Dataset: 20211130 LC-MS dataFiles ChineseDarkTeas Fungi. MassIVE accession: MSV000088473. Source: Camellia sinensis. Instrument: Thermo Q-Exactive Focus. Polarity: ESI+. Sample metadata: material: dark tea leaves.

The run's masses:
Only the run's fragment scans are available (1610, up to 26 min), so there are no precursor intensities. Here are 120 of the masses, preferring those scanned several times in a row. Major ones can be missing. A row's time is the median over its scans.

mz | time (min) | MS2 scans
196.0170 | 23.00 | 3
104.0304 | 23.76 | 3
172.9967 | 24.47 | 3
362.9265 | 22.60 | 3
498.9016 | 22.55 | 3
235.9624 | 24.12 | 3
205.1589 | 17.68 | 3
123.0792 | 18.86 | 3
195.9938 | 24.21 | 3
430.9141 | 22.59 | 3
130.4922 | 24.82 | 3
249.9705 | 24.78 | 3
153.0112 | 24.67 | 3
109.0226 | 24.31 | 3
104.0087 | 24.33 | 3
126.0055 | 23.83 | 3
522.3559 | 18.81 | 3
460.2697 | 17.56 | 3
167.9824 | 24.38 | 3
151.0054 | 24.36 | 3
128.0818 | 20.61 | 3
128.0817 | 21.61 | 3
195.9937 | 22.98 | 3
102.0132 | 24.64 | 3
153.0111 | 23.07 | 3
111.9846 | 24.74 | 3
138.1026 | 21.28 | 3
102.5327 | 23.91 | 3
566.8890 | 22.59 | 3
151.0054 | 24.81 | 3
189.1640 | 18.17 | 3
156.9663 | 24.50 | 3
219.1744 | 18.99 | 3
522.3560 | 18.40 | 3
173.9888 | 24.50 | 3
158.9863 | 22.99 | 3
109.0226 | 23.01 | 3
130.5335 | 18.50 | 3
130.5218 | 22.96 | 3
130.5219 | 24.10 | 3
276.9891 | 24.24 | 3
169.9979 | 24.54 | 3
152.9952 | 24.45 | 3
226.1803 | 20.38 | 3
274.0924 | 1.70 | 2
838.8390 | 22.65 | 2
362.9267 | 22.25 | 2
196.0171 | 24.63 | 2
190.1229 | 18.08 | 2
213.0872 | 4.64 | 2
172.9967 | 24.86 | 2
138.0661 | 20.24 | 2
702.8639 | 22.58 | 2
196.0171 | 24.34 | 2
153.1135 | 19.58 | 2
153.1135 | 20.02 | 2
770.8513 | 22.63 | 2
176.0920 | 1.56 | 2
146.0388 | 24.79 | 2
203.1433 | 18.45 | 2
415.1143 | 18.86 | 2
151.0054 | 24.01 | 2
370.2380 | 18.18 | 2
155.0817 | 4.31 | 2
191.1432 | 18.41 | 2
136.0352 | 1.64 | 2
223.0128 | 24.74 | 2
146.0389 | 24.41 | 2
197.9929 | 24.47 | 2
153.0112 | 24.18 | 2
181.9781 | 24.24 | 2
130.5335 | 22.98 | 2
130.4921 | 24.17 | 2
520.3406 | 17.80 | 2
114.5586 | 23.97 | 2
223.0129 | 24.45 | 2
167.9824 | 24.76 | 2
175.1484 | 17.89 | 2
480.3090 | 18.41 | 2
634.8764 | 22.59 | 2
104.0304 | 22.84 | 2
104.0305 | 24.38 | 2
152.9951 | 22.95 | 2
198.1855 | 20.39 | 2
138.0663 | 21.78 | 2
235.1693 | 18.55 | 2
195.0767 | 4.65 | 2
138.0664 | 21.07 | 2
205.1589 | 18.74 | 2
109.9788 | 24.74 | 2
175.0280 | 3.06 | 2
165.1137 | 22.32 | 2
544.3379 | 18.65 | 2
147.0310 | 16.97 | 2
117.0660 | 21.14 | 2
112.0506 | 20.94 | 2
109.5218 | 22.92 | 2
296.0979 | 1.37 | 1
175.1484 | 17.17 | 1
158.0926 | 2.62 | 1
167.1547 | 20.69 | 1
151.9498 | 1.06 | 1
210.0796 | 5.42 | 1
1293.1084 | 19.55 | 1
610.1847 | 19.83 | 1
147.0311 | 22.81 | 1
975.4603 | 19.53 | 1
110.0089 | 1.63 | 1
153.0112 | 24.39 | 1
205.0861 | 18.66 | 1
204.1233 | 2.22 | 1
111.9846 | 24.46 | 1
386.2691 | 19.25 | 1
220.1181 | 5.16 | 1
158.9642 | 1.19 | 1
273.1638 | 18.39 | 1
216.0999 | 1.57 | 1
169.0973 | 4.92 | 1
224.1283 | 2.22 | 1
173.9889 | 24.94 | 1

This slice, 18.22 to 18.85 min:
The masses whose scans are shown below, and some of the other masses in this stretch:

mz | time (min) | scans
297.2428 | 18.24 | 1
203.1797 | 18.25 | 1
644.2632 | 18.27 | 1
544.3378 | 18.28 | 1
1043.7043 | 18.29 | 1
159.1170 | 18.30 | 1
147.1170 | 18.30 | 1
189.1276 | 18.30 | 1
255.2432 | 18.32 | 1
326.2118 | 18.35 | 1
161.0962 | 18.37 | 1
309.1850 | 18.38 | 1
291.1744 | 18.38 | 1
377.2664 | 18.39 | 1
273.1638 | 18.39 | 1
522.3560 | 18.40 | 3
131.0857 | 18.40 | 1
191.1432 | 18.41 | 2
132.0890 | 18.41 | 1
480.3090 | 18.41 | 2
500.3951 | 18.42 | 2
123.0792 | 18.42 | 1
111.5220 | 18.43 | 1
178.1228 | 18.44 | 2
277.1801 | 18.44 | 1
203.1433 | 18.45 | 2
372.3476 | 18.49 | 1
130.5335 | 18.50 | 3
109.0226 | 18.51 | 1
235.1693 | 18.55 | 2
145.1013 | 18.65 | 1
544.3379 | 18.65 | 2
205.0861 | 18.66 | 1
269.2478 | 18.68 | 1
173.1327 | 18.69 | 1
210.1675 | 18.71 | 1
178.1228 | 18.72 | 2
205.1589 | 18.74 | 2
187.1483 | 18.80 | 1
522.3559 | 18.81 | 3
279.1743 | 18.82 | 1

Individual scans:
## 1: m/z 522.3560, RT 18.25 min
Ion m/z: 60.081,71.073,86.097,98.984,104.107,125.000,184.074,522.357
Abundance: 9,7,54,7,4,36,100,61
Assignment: Fragments are those of a lysophosphatidylcholine. Mass fits LPC 18:1, C26H52NO7P, as [M+H]+.
Annotated peaks: 522.357 C26H53NO7P+ precursor; 184.074 C5H15NO4P+; 125.000 C2H6O4P+; 98.984 H4O4P+; 86.097 C5H12N+; 60.081 C3H10N+

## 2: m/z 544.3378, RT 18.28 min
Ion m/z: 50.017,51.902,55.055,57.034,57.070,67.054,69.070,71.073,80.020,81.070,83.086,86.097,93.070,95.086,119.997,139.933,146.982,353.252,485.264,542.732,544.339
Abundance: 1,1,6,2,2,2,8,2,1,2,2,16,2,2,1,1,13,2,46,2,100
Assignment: Likely formula C26H52NO7P ([M+Na]+, ion C26H52NNaO7P+). Estimated probability 0.99.
Annotated peaks: 544.339 C26H52NNaO7P+ precursor; 485.264 C23H43NaO7P+ (loss of C3H9N); 146.982 C2H5NaO4P+; 95.086 C7H11+; 93.070 C7H9+; 86.097 C5H12N+; 83.086 C6H11+; 69.070 C5H9+; 67.054 C5H7+; 57.070 C4H9+; 57.034 C3H5O+; 55.055 C4H7+

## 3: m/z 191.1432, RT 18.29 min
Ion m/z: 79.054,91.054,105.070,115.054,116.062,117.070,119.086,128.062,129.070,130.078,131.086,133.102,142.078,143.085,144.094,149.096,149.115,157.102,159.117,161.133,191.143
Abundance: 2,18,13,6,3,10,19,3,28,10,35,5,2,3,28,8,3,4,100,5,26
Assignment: The ion is C13H19O+. Estimated probability 1.00. Class: Benzene and substituted derivatives.
Annotated peaks: 191.143 C13H19O+ precursor; 161.133 C12H17+ (loss of CH2O); 159.117 C12H15+ (loss of CH4O); 149.096 C10H13O+ (loss of C3H6); 144.094 C11H12+•; 133.102 C10H13+ (loss of C3H6O); 131.086 C10H11+ (loss of C3H8O); 129.070 C10H9+; 119.086 C9H11+ (loss of C4H8O); 117.070 C9H9+ (loss of C4H10O); 105.070 C8H9+ (loss of C5H10O); 91.054 C7H7+

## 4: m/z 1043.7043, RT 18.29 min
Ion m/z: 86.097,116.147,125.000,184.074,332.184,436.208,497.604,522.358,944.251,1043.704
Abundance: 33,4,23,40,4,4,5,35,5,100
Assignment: Comes out with scan 2, and the two masses fit one molecule, C26H52NO7P, as [M+Na]+ there and [2M+H]+ here. Lipid LPC 18:1 (C26H52NO7P, [2M+H]+); chains and positions are not fixed. Another ion of the same compound would help confirm this. Estimated probability 0.91.
Annotated peaks: 1043.704 C52H105N2O14P2+ precursor; 332.184 C12H31NO7P+; 184.074 C5H15NO4P+; 125.000 C2H6O4P+; 86.097 C5H12N+

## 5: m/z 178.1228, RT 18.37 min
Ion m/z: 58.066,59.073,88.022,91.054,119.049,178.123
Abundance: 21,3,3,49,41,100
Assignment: The ion is C11H16NO+. Estimated probability 1.00.
Chance of each structure for C11H16NO [M]+: (3-formylphenyl)methyl-trimethylazanium, C[N+](C)(C)Cc1cccc(C=O)c1 (34%); (2-formylphenyl)methyl-trimethylazanium, C[N+](C)(C)Cc1ccccc1C=O (27%); trimethyl(phenacyl)azanium, C[N+](C)(C)CC(=O)c1ccccc1 (16%); (4-formylphenyl)methyl-trimethylazanium, C[N+](C)(C)Cc1ccc(C=O)cc1 (4%); something else (19%)
Annotated peaks: 178.123 C11H16NO+ precursor; 119.049 C8H7O+ (loss of C3H9N); 91.054 C7H7+ (loss of C4H9NO); 58.066 C3H8N+

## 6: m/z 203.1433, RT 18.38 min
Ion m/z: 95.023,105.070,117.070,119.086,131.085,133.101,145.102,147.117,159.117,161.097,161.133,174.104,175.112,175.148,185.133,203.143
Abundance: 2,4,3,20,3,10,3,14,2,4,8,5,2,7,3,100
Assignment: The ion is C14H19O+. Estimated probability 1.00.
Annotated peaks: 203.143 C14H19O+ precursor; 185.133 C14H17+ (loss of H2O); 175.148 C13H19+ (loss of CO); 175.112 C12H15O+ (loss of C2H4); 174.104 C12H14O+•; 161.133 C12H17+ (loss of C2H2O); 161.097 C11H13O+ (loss of C3H6); 159.117 C12H15+ (loss of C2H4O); 147.117 C11H15+ (loss of C3H4O); 145.102 C11H13+ (loss of C3H6O); 133.101 C10H13+ (loss of C4H6O); 131.085 C10H11+ (loss of C4H8O); 119.086 C9H11+ (loss of C5H8O); 117.070 C9H9+ (loss of C5H10O); 105.070 C8H9+ (loss of C6H10O)

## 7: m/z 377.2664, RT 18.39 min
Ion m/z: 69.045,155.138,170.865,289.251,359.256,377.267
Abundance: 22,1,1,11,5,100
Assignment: The ion is C21H38NaO4+. Another ion of the same compound would help confirm this.

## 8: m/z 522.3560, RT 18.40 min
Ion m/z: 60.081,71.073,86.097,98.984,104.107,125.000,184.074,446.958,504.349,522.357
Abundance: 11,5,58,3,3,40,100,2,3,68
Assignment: LPC 18:1, C26H52NO7P, [M+H]+; lysophosphatidylcholine by its class-specific fragments.
Annotated peaks: 522.357 C26H53NO7P+ precursor; 184.074 C5H15NO4P+; 125.000 C2H6O4P+; 86.097 C5H12N+; 60.081 C3H10N+

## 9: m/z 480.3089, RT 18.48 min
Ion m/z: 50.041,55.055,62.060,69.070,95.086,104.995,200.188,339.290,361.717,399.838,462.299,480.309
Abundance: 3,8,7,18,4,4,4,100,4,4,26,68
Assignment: Fragments are those of a lysophosphatidylethanolamine. Mass fits LPE 18:1, C23H46NO7P, as [M+H]+.
Annotated peaks: 480.309 C23H47NO7P+ precursor; 462.299 C23H45NO6P+ (loss of H2O); 339.290 C21H39O3+; 69.070 C5H9+; 62.060 C2H8NO+; 55.055 C4H7+

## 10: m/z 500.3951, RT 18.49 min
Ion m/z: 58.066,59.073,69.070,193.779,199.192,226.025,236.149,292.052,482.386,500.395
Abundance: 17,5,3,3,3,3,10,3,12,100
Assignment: Best ion formula, uncertain: C28H54NO6+. Estimated probability 0.70.
Annotated peaks: 500.395 C28H54NO6+ precursor; 482.386 C28H52NO5+ (loss of H2O); 236.149 C10H22NO5+; 69.070 C5H9+; 58.066 C3H8N+

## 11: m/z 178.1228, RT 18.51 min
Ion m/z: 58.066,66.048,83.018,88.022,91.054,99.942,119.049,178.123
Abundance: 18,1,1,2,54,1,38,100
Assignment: The ion is C11H16NO+. Estimated probability 1.00.
Chance of each structure for C11H16NO [M]+: (3-formylphenyl)methyl-trimethylazanium, C[N+](C)(C)Cc1cccc(C=O)c1 (34%); (2-formylphenyl)methyl-trimethylazanium, C[N+](C)(C)Cc1ccccc1C=O (27%); trimethyl(phenacyl)azanium, C[N+](C)(C)CC(=O)c1ccccc1 (16%); (4-formylphenyl)methyl-trimethylazanium, C[N+](C)(C)Cc1ccc(C=O)cc1 (4%); something else (19%)
Annotated peaks: 178.123 C11H16NO+ precursor; 119.049 C8H7O+ (loss of C3H9N); 91.054 C7H7+ (loss of C4H9NO); 58.066 C3H8N+

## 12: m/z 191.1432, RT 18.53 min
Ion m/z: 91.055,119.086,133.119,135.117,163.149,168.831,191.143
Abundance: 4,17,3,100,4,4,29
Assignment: The ion is C13H19O+. Estimated probability 1.00.
Annotated peaks: 191.143 C13H19O+ precursor; 163.149 C12H19+ (loss of CO); 135.117 C10H15+ (loss of C3H4O); 119.086 C9H11+ (loss of C4H8O)

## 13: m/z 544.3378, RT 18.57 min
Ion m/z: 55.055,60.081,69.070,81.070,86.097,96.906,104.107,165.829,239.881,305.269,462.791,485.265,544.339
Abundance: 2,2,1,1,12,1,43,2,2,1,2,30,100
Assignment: Likely formula C26H52NO7P ([M+Na]+, ion C26H52NNaO7P+). Estimated probability 0.96. Class: Glycerophospholipids.
Annotated peaks: 544.339 C26H52NNaO7P+ precursor; 485.265 C23H43NaO7P+ (loss of C3H9N); 104.107 C5H14NO+; 86.097 C5H12N+; 60.081 C3H10N+

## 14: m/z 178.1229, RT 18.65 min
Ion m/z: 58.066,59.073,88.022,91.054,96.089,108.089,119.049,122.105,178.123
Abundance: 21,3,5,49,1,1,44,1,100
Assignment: The ion is C11H16NO+. Estimated probability 1.00.
Chance of each structure for C11H16NO [M]+: (3-formylphenyl)methyl-trimethylazanium, C[N+](C)(C)Cc1cccc(C=O)c1 (34%); (2-formylphenyl)methyl-trimethylazanium, C[N+](C)(C)Cc1ccccc1C=O (27%); trimethyl(phenacyl)azanium, C[N+](C)(C)CC(=O)c1ccccc1 (16%); (4-formylphenyl)methyl-trimethylazanium, C[N+](C)(C)Cc1ccc(C=O)cc1 (4%); something else (19%)
Annotated peaks: 178.123 C11H16NO+ precursor; 119.049 C8H7O+ (loss of C3H9N); 91.054 C7H7+ (loss of C4H9NO); 58.066 C3H8N+

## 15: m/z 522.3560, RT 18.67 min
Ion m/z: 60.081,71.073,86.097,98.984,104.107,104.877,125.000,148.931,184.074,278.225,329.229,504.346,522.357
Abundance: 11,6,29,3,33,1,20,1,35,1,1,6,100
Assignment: Fragments are those of a lysophosphatidylcholine. Mass fits LPC 18:1, C26H52NO7P, as [M+H]+.
Annotated peaks: 522.357 C26H53NO7P+ precursor; 504.346 C26H51NO6P+ (loss of H2O); 184.074 C5H15NO4P+; 125.000 C2H6O4P+; 104.107 C5H14NO+; 98.984 H4O4P+; 86.097 C5H12N+; 60.081 C3H10N+

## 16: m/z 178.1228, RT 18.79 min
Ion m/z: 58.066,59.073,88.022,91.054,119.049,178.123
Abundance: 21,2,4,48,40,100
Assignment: The ion is C11H16NO+. Estimated probability 1.00.
Chance of each structure for C11H16NO [M]+: (3-formylphenyl)methyl-trimethylazanium, C[N+](C)(C)Cc1cccc(C=O)c1 (34%); (2-formylphenyl)methyl-trimethylazanium, C[N+](C)(C)Cc1ccccc1C=O (27%); trimethyl(phenacyl)azanium, C[N+](C)(C)CC(=O)c1ccccc1 (16%); (4-formylphenyl)methyl-trimethylazanium, C[N+](C)(C)Cc1ccc(C=O)cc1 (4%); something else (19%)
Annotated peaks: 178.123 C11H16NO+ precursor; 119.049 C8H7O+ (loss of C3H9N); 91.054 C7H7+ (loss of C4H9NO); 58.066 C3H8N+

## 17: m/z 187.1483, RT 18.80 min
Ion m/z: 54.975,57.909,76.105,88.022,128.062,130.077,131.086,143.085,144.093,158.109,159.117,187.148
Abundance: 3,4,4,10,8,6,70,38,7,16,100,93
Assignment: The ion is C14H19+. Estimated probability 0.99.
Annotated peaks: 187.148 C14H19+ precursor; 159.117 C12H15+ (loss of C2H4); 158.109 C12H14+•; 143.085 C11H11+ (loss of C3H8); 131.086 C10H11+ (loss of C4H8)

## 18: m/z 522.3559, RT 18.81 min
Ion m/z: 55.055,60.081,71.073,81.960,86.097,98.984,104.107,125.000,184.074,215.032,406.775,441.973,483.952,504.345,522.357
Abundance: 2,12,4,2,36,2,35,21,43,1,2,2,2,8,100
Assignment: Level 3: LPC 18:1 | C26H52NO7P | [M+H]+. The chain is known only by its carbons and double bonds.
Annotated peaks: 522.357 C26H53NO7P+ precursor; 504.345 C26H51NO6P+ (loss of H2O); 184.074 C5H15NO4P+; 125.000 C2H6O4P+; 104.107 C5H14NO+; 86.097 C5H12N+; 60.081 C3H10N+; 55.055 C4H7+

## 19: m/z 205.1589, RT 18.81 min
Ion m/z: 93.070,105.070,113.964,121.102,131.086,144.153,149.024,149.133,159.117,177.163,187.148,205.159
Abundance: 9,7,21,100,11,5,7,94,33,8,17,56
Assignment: The ion is C14H21O+. Estimated probability 1.00.
Annotated peaks: 205.159 C14H21O+ precursor; 187.148 C14H19+ (loss of H2O); 159.117 C12H15+ (loss of C2H6O); 149.133 C11H17+ (loss of C3H4O); 131.086 C10H11+ (loss of C4H10O); 121.102 C9H13+ (loss of C5H8O); 105.070 C8H9+; 93.070 C7H9+

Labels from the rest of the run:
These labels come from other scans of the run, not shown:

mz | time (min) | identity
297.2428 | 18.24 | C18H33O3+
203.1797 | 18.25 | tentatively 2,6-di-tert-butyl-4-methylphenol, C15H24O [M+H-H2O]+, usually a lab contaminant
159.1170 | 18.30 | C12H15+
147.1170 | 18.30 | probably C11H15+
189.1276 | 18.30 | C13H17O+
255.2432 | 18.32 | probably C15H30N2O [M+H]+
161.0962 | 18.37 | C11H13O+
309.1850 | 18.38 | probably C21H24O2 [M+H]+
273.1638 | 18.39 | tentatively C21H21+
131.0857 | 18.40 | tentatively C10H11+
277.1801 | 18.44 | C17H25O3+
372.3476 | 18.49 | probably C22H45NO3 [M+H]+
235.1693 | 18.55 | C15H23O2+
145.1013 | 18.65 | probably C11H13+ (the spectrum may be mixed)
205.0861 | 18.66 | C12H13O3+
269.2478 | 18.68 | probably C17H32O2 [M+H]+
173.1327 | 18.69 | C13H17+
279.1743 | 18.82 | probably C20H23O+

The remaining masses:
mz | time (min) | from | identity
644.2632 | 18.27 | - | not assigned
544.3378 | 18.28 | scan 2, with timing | probably [M+Na]+ of the molecule that gives 1043.7043 (likely LPC 18:1)
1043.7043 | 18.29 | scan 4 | likely LPC 18:1, C26H52NO7P [2M+H]+
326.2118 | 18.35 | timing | probably [M+NH4]+ of the molecule that gives 309.1850 (C21H24O2)
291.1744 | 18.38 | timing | probably [M+H-H2O]+ of the molecule that gives 309.1850 (C21H24O2)
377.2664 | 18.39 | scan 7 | probably C21H38NaO4+
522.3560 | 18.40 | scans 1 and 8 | LPC 18:1, C26H52NO7P [M+H]+
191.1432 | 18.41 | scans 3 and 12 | C13H19O+
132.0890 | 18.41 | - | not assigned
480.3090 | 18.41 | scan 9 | LPE 18:1, C23H46NO7P [M+H]+
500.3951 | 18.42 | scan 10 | tentatively C28H54NO6+
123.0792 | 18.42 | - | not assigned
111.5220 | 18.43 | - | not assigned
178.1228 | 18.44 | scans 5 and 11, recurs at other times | C11H16NO+ (perhaps background, or a peak's tail)
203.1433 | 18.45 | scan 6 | C14H19O+
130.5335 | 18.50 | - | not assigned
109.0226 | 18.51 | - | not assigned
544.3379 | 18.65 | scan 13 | probably C26H52NO7P [M+Na]+
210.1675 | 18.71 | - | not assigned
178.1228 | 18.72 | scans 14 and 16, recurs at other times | C11H16NO+ (perhaps background, or a peak's tail)
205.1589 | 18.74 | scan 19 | C14H21O+
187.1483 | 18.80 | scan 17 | C14H19+
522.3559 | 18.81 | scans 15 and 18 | LPC 18:1, C26H52NO7P [M+H]+

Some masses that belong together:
- At 18.29 min, 2 masses probably come from one molecule, likely LPC 18:1 (C26H52NO7P): 1043.7043 [2M+H]+ and 544.3378 [M+Na]+.
- At 18.38 min, 3 masses probably come from one molecule, C21H24O2: 309.1850 [M+H]+, 326.2118 [M+NH4]+ and 291.1744 [M+H-H2O]+.